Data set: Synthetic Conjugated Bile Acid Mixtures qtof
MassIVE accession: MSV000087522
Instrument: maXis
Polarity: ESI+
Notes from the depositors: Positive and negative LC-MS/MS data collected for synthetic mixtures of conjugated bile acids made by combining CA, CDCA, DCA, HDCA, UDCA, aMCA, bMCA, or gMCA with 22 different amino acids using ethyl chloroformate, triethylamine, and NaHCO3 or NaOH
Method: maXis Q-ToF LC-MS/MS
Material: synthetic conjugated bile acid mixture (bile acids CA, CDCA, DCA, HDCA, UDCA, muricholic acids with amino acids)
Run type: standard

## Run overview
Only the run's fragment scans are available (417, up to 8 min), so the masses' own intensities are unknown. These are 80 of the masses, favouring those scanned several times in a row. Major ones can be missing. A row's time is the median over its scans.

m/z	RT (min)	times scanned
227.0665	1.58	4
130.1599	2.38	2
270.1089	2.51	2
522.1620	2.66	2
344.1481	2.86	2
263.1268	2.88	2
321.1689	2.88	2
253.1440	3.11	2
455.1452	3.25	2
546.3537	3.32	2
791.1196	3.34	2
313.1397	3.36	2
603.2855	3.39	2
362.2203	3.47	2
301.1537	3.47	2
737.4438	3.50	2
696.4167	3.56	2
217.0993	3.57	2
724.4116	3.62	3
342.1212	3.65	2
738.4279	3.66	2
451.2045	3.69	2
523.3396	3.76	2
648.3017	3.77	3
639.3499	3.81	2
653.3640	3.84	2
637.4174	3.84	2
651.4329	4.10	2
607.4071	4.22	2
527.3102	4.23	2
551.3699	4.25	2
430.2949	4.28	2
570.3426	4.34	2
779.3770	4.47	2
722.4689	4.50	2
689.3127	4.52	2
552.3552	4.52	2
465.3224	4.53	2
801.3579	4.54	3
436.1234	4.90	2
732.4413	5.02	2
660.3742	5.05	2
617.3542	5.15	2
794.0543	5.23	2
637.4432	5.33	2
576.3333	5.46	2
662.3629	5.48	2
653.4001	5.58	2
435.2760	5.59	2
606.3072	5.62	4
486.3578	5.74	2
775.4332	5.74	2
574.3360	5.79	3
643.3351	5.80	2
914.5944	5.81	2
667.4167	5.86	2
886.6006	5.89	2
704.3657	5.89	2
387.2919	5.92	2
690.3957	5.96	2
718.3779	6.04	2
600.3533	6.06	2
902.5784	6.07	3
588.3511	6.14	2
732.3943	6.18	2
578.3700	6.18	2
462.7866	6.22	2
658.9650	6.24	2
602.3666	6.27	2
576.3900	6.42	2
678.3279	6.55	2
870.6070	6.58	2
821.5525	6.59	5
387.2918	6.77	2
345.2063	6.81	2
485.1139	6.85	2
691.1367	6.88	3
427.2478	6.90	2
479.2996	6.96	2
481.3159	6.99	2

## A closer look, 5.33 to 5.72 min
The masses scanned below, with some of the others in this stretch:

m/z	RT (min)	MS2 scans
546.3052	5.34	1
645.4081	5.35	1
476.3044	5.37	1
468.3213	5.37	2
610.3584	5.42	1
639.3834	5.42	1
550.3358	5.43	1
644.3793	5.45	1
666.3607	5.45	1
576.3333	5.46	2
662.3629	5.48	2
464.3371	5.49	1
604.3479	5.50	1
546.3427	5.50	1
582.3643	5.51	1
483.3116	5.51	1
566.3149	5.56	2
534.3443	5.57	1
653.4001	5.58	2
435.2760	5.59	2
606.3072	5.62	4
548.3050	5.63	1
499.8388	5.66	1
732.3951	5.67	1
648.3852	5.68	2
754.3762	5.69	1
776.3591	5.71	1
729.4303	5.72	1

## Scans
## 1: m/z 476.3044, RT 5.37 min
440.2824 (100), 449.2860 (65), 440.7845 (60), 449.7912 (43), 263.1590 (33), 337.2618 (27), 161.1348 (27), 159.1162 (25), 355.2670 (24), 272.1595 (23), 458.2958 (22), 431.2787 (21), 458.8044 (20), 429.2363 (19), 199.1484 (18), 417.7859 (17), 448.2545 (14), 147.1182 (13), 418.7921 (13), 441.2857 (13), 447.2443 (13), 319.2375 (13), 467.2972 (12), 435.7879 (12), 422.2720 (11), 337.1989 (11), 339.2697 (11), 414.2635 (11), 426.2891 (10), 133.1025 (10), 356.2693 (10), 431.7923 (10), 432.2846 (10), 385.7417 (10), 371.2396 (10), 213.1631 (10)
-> Best ion formula, uncertain: C27H42NO6+. A better scan would help confirm this.

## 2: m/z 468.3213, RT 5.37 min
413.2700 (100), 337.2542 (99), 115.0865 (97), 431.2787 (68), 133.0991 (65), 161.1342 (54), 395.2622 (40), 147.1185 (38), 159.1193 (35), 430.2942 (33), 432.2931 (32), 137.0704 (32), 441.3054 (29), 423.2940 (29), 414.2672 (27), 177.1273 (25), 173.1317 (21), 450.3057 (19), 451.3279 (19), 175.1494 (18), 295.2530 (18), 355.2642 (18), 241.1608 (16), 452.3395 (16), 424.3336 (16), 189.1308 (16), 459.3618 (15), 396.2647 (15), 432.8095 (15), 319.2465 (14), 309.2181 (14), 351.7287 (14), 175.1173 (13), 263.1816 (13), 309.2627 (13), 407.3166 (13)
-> Mass differences fit CO2 to 424.3336. By mass alone: 161.1342 C12H17+, 147.1185 C11H15+, 115.0865 C5H11N2O+. No confident formula. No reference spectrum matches.

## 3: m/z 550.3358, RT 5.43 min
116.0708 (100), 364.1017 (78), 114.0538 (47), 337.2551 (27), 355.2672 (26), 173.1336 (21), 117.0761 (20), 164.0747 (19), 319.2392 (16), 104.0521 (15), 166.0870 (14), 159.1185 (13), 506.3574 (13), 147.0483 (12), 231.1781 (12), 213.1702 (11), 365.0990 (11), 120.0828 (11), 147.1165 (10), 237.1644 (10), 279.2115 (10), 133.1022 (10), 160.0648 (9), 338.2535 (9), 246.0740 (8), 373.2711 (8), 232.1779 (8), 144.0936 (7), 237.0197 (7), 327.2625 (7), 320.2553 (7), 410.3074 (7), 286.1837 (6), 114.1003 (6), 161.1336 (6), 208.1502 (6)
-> By mass alone: 161.1336 C12H17+, 159.1185 C12H15+, 133.1022 C10H13+, 116.0708 C5H10NO2+. No confident formula. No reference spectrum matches.

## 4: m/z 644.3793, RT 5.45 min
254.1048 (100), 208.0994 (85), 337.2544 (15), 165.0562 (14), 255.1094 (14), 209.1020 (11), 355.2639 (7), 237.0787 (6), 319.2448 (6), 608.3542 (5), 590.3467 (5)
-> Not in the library, but it fragments like LDOPA-gMCA (CC(CCC(=O)NC(Cc1ccc(O)c(O)c1)C(=O)O)C1CCC2C3C(O)C(O)C4CC(O)CCC4(C)C3CCC12C) offset by +56.0262 = +C3H4O. Likely C36H53NO9, observed as [M+H]+. The scaffold is a hypothesis.
Fragment ions:
208.0994 C11H14NO3+
237.0787 C12H13O5+
254.1048 C12H16NO5+
319.2448 C24H31+
337.2544 C24H33O+
355.2639 C24H35O2+
590.3467 C36H48NO6+ (3 H2O lost)

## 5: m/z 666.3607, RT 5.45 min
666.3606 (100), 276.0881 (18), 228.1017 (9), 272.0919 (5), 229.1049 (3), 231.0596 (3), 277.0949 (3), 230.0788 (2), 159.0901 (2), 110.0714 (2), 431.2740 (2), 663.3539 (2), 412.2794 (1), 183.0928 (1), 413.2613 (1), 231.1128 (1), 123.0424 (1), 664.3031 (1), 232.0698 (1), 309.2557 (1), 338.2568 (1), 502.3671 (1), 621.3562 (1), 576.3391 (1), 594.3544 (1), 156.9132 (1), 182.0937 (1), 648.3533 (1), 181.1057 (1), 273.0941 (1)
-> Comes out with scan 4, and the two masses fit one molecule, C36H53NO9, as [M+H]+ there and [M+Na]+ here. From this scan alone: Candidate ion formulas, none certain: C33H52N3O11+, score 0.09. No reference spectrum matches.

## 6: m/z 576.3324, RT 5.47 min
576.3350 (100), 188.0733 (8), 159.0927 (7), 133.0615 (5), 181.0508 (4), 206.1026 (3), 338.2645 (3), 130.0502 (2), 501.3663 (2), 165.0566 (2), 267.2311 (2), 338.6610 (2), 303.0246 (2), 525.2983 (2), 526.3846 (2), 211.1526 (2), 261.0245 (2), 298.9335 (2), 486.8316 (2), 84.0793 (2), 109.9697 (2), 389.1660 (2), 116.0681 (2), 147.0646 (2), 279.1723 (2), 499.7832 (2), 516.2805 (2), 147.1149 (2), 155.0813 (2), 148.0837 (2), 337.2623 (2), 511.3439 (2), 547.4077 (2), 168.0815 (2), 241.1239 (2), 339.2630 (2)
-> Best ion formula, uncertain: C33H47NNaO6+. Another ion of the same compound would help confirm this.

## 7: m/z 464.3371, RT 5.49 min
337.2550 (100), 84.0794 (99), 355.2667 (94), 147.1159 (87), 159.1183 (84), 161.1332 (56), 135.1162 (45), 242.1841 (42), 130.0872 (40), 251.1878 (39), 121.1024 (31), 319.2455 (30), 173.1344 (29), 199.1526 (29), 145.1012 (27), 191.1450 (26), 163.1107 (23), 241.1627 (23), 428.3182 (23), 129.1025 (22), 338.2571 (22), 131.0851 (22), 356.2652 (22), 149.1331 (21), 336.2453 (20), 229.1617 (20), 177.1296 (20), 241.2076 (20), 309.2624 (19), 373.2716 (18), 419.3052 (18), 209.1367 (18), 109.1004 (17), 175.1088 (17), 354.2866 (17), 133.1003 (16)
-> Best ion formula, uncertain: C27H46NO5+. A better scan would help confirm this.
Fragment ions:
121.1024 C9H13+
130.0872 C6H12NO2+
131.0851 C10H11+
145.1012 C11H13+
149.1331 C11H17+
159.1183 C12H15+
161.1332 C12H17+
173.1344 C13H17+
177.1296 C12H17O+
191.1450 C13H19O+
229.1617 C16H21O+
241.1627 C17H21O+
251.1878 C12H27O5+
319.2455 C24H31+
337.2550 C24H33O+
355.2667 C24H35O2+
428.3182 C27H42NO3+ (2 H2O lost)

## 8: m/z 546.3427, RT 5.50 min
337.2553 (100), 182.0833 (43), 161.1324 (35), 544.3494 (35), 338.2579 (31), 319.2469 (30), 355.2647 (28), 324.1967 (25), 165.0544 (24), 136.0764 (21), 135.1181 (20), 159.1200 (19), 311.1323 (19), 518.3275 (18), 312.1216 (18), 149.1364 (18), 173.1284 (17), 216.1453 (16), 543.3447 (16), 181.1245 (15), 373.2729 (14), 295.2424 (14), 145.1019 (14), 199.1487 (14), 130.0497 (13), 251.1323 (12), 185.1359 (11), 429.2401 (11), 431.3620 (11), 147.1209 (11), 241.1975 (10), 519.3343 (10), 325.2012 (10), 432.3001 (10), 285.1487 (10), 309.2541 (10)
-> Best ion formula, uncertain: C31H48NO7+.
Fragment ions:
130.0497 C5H8NO3+
135.1181 C10H15+
136.0764 C8H10NO+
145.1019 C11H13+
161.1324 C12H17+
165.0544 C9H9O3+
181.1245 C11H17O2+
182.0833 C9H12NO3+
199.1487 C15H19+
241.1975 C18H25+
285.1487 C18H21O3+
295.2424 C22H31+
319.2469 C24H31+
324.1967 C21H26NO2+
337.2553 C24H33O+
355.2647 C24H35O2+ (C7H13NO5 lost)
432.3001 C22H42NO7+ (C9H6 lost)
519.3343 C30H47O7+ (HCN lost)

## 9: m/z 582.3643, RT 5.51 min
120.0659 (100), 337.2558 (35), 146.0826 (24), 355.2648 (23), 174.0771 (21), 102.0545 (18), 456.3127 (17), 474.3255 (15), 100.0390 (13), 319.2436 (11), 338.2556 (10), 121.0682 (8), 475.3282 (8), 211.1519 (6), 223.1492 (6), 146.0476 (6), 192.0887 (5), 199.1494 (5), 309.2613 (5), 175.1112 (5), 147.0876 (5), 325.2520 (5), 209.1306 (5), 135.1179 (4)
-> By mass alone: 146.0826 C6H12NO3+, 120.0659 C4H10NO3+, 102.0545 C4H8NO2+. No confident formula. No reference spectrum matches.

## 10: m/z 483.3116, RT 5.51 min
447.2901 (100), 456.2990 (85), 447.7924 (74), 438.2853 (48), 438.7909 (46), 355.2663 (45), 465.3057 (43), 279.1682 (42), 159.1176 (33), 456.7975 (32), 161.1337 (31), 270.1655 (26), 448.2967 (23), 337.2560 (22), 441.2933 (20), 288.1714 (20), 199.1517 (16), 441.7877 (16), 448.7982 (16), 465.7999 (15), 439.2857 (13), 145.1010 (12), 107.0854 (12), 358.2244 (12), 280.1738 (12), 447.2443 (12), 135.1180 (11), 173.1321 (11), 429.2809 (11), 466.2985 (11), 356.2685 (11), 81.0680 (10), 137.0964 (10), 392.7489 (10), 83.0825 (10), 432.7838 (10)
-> Best ion formula, uncertain: C30H43O5+. This spectrum alone may not be enough to confirm it. Some main peaks are unassigned, so the spectrum may be mixed.

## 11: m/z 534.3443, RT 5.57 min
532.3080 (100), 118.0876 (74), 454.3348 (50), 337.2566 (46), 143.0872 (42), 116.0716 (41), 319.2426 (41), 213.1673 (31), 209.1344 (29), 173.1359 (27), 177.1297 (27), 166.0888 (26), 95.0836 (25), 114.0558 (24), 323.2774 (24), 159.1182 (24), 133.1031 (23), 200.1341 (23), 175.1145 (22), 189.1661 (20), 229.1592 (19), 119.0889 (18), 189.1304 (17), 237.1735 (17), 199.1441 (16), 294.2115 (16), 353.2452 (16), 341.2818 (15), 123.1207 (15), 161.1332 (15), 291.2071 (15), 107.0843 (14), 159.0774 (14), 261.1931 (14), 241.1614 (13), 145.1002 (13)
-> By mass alone: 159.1182 C12H15+, 143.0872 C11H11+, 133.1031 C10H13+, 118.0876 C5H12NO2+, 116.0716 C5H10NO2+, 114.0558 C5H8NO2+. No confident formula. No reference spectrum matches.

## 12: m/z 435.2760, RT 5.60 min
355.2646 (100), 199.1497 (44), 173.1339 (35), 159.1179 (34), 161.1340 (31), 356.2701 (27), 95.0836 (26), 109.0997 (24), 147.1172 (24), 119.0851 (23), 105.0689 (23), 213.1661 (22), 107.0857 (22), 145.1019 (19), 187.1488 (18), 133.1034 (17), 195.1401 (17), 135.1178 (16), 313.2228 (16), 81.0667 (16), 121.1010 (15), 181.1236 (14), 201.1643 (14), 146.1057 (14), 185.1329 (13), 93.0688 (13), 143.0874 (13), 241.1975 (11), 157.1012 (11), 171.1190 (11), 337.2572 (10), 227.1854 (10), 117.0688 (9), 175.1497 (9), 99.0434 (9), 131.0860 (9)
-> Best ion formula, uncertain: C25H39O6+. A better scan would help confirm this.
Fragment ions:
99.0434 C5H7O2+
107.0857 C8H11+
119.0851 C9H11+
121.1010 C9H13+
131.0860 C10H11+
133.1034 C10H13+
135.1178 C10H15+
143.0874 C11H11+
145.1019 C11H13+
147.1172 C11H15+
157.1012 C12H13+
159.1179 C12H15+
161.1340 C12H17+
171.1190 C13H15+
173.1339 C13H17+
175.1497 C13H19+
181.1236 C11H17O2+
185.1329 C14H17+
187.1488 C14H19+
195.1401 C12H19O2+
199.1497 C15H19+
201.1643 C15H21+
213.1661 C16H21+
241.1975 C18H25+ (C7H14O6 lost)
337.2572 C24H33O+
355.2646 C24H35O2+ (CH4O4 lost)

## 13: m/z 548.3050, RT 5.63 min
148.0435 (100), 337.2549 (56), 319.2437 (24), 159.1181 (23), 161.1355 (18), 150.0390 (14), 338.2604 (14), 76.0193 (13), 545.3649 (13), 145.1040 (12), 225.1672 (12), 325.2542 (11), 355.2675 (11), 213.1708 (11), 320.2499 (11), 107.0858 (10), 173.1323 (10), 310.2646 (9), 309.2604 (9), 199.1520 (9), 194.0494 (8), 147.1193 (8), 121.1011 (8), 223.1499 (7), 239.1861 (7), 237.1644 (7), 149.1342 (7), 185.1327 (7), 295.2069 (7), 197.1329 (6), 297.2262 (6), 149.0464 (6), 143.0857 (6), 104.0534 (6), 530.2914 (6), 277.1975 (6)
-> Best ion formula, uncertain: C26H46NO11+. This spectrum alone may not be enough to confirm it.

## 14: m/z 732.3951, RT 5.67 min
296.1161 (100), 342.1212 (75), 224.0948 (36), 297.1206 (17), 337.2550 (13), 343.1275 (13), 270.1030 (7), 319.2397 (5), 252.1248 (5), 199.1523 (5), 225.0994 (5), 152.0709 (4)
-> Best ion formula, uncertain: C39H58NO12+. A better scan would help confirm this.
Fragment ions:
152.0709 C8H10NO2+
224.0948 C11H14NO4+
252.1248 C13H18NO4+
296.1161 C14H18NO6+
337.2550 C24H33O+
342.1212 C15H20NO8+

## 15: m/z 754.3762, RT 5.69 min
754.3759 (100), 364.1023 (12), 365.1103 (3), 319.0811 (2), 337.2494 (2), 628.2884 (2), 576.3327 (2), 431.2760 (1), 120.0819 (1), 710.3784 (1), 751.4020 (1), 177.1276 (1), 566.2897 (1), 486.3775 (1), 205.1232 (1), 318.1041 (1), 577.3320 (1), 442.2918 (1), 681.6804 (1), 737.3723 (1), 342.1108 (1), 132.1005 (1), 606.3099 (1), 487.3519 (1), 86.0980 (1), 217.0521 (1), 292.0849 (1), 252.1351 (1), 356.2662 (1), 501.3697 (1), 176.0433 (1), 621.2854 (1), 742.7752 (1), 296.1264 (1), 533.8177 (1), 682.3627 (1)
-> By mass alone: 120.0819 C8H10N+. Candidate ion formulas, none certain: C48H52NO7+, score 0.11. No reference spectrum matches.

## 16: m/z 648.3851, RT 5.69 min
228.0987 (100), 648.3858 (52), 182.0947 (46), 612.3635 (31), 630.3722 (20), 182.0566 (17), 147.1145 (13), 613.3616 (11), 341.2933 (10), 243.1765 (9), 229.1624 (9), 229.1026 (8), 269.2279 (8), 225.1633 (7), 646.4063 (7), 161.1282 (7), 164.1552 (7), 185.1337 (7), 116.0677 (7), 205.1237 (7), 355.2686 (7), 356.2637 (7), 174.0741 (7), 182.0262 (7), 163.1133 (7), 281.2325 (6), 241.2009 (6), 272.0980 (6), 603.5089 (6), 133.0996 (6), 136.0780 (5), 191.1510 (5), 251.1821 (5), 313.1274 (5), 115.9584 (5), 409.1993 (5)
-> Mass differences fit 2 H2O to 612.3635. Candidate ion formulas, none certain: C32H55N3NaO9+, score 0.19. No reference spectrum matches.

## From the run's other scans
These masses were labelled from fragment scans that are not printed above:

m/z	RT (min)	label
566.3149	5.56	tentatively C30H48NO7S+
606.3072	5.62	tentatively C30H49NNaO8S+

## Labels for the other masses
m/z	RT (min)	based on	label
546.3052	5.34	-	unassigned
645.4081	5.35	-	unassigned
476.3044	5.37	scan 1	tentatively C27H42NO6+
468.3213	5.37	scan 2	unassigned
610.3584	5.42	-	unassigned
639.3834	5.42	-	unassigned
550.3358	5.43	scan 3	unassigned
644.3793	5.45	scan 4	probably C36H53NO9 [M+H]+
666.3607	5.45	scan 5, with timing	probably [M+Na]+ of the molecule that gives 644.3793 (C36H53NO9)
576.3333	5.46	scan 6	tentatively C33H47NNaO6+
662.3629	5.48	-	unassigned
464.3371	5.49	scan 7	tentatively C27H46NO5+
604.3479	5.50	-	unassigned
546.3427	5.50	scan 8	tentatively C31H48NO7+
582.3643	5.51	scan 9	unassigned
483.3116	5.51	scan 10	tentatively C30H43O5+ (the spectrum may be mixed)
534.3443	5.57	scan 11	unassigned
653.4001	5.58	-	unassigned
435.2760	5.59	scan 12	tentatively C25H39O6+
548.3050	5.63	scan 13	tentatively C26H46NO11+
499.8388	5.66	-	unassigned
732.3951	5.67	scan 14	tentatively C39H58NO12+
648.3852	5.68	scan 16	unassigned
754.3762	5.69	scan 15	unassigned
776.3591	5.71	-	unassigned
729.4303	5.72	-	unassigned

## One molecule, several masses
- At 5.45 min, 2 masses probably come from one molecule, C36H53NO9: 644.3793 [M+H]+ and 666.3607 [M+Na]+.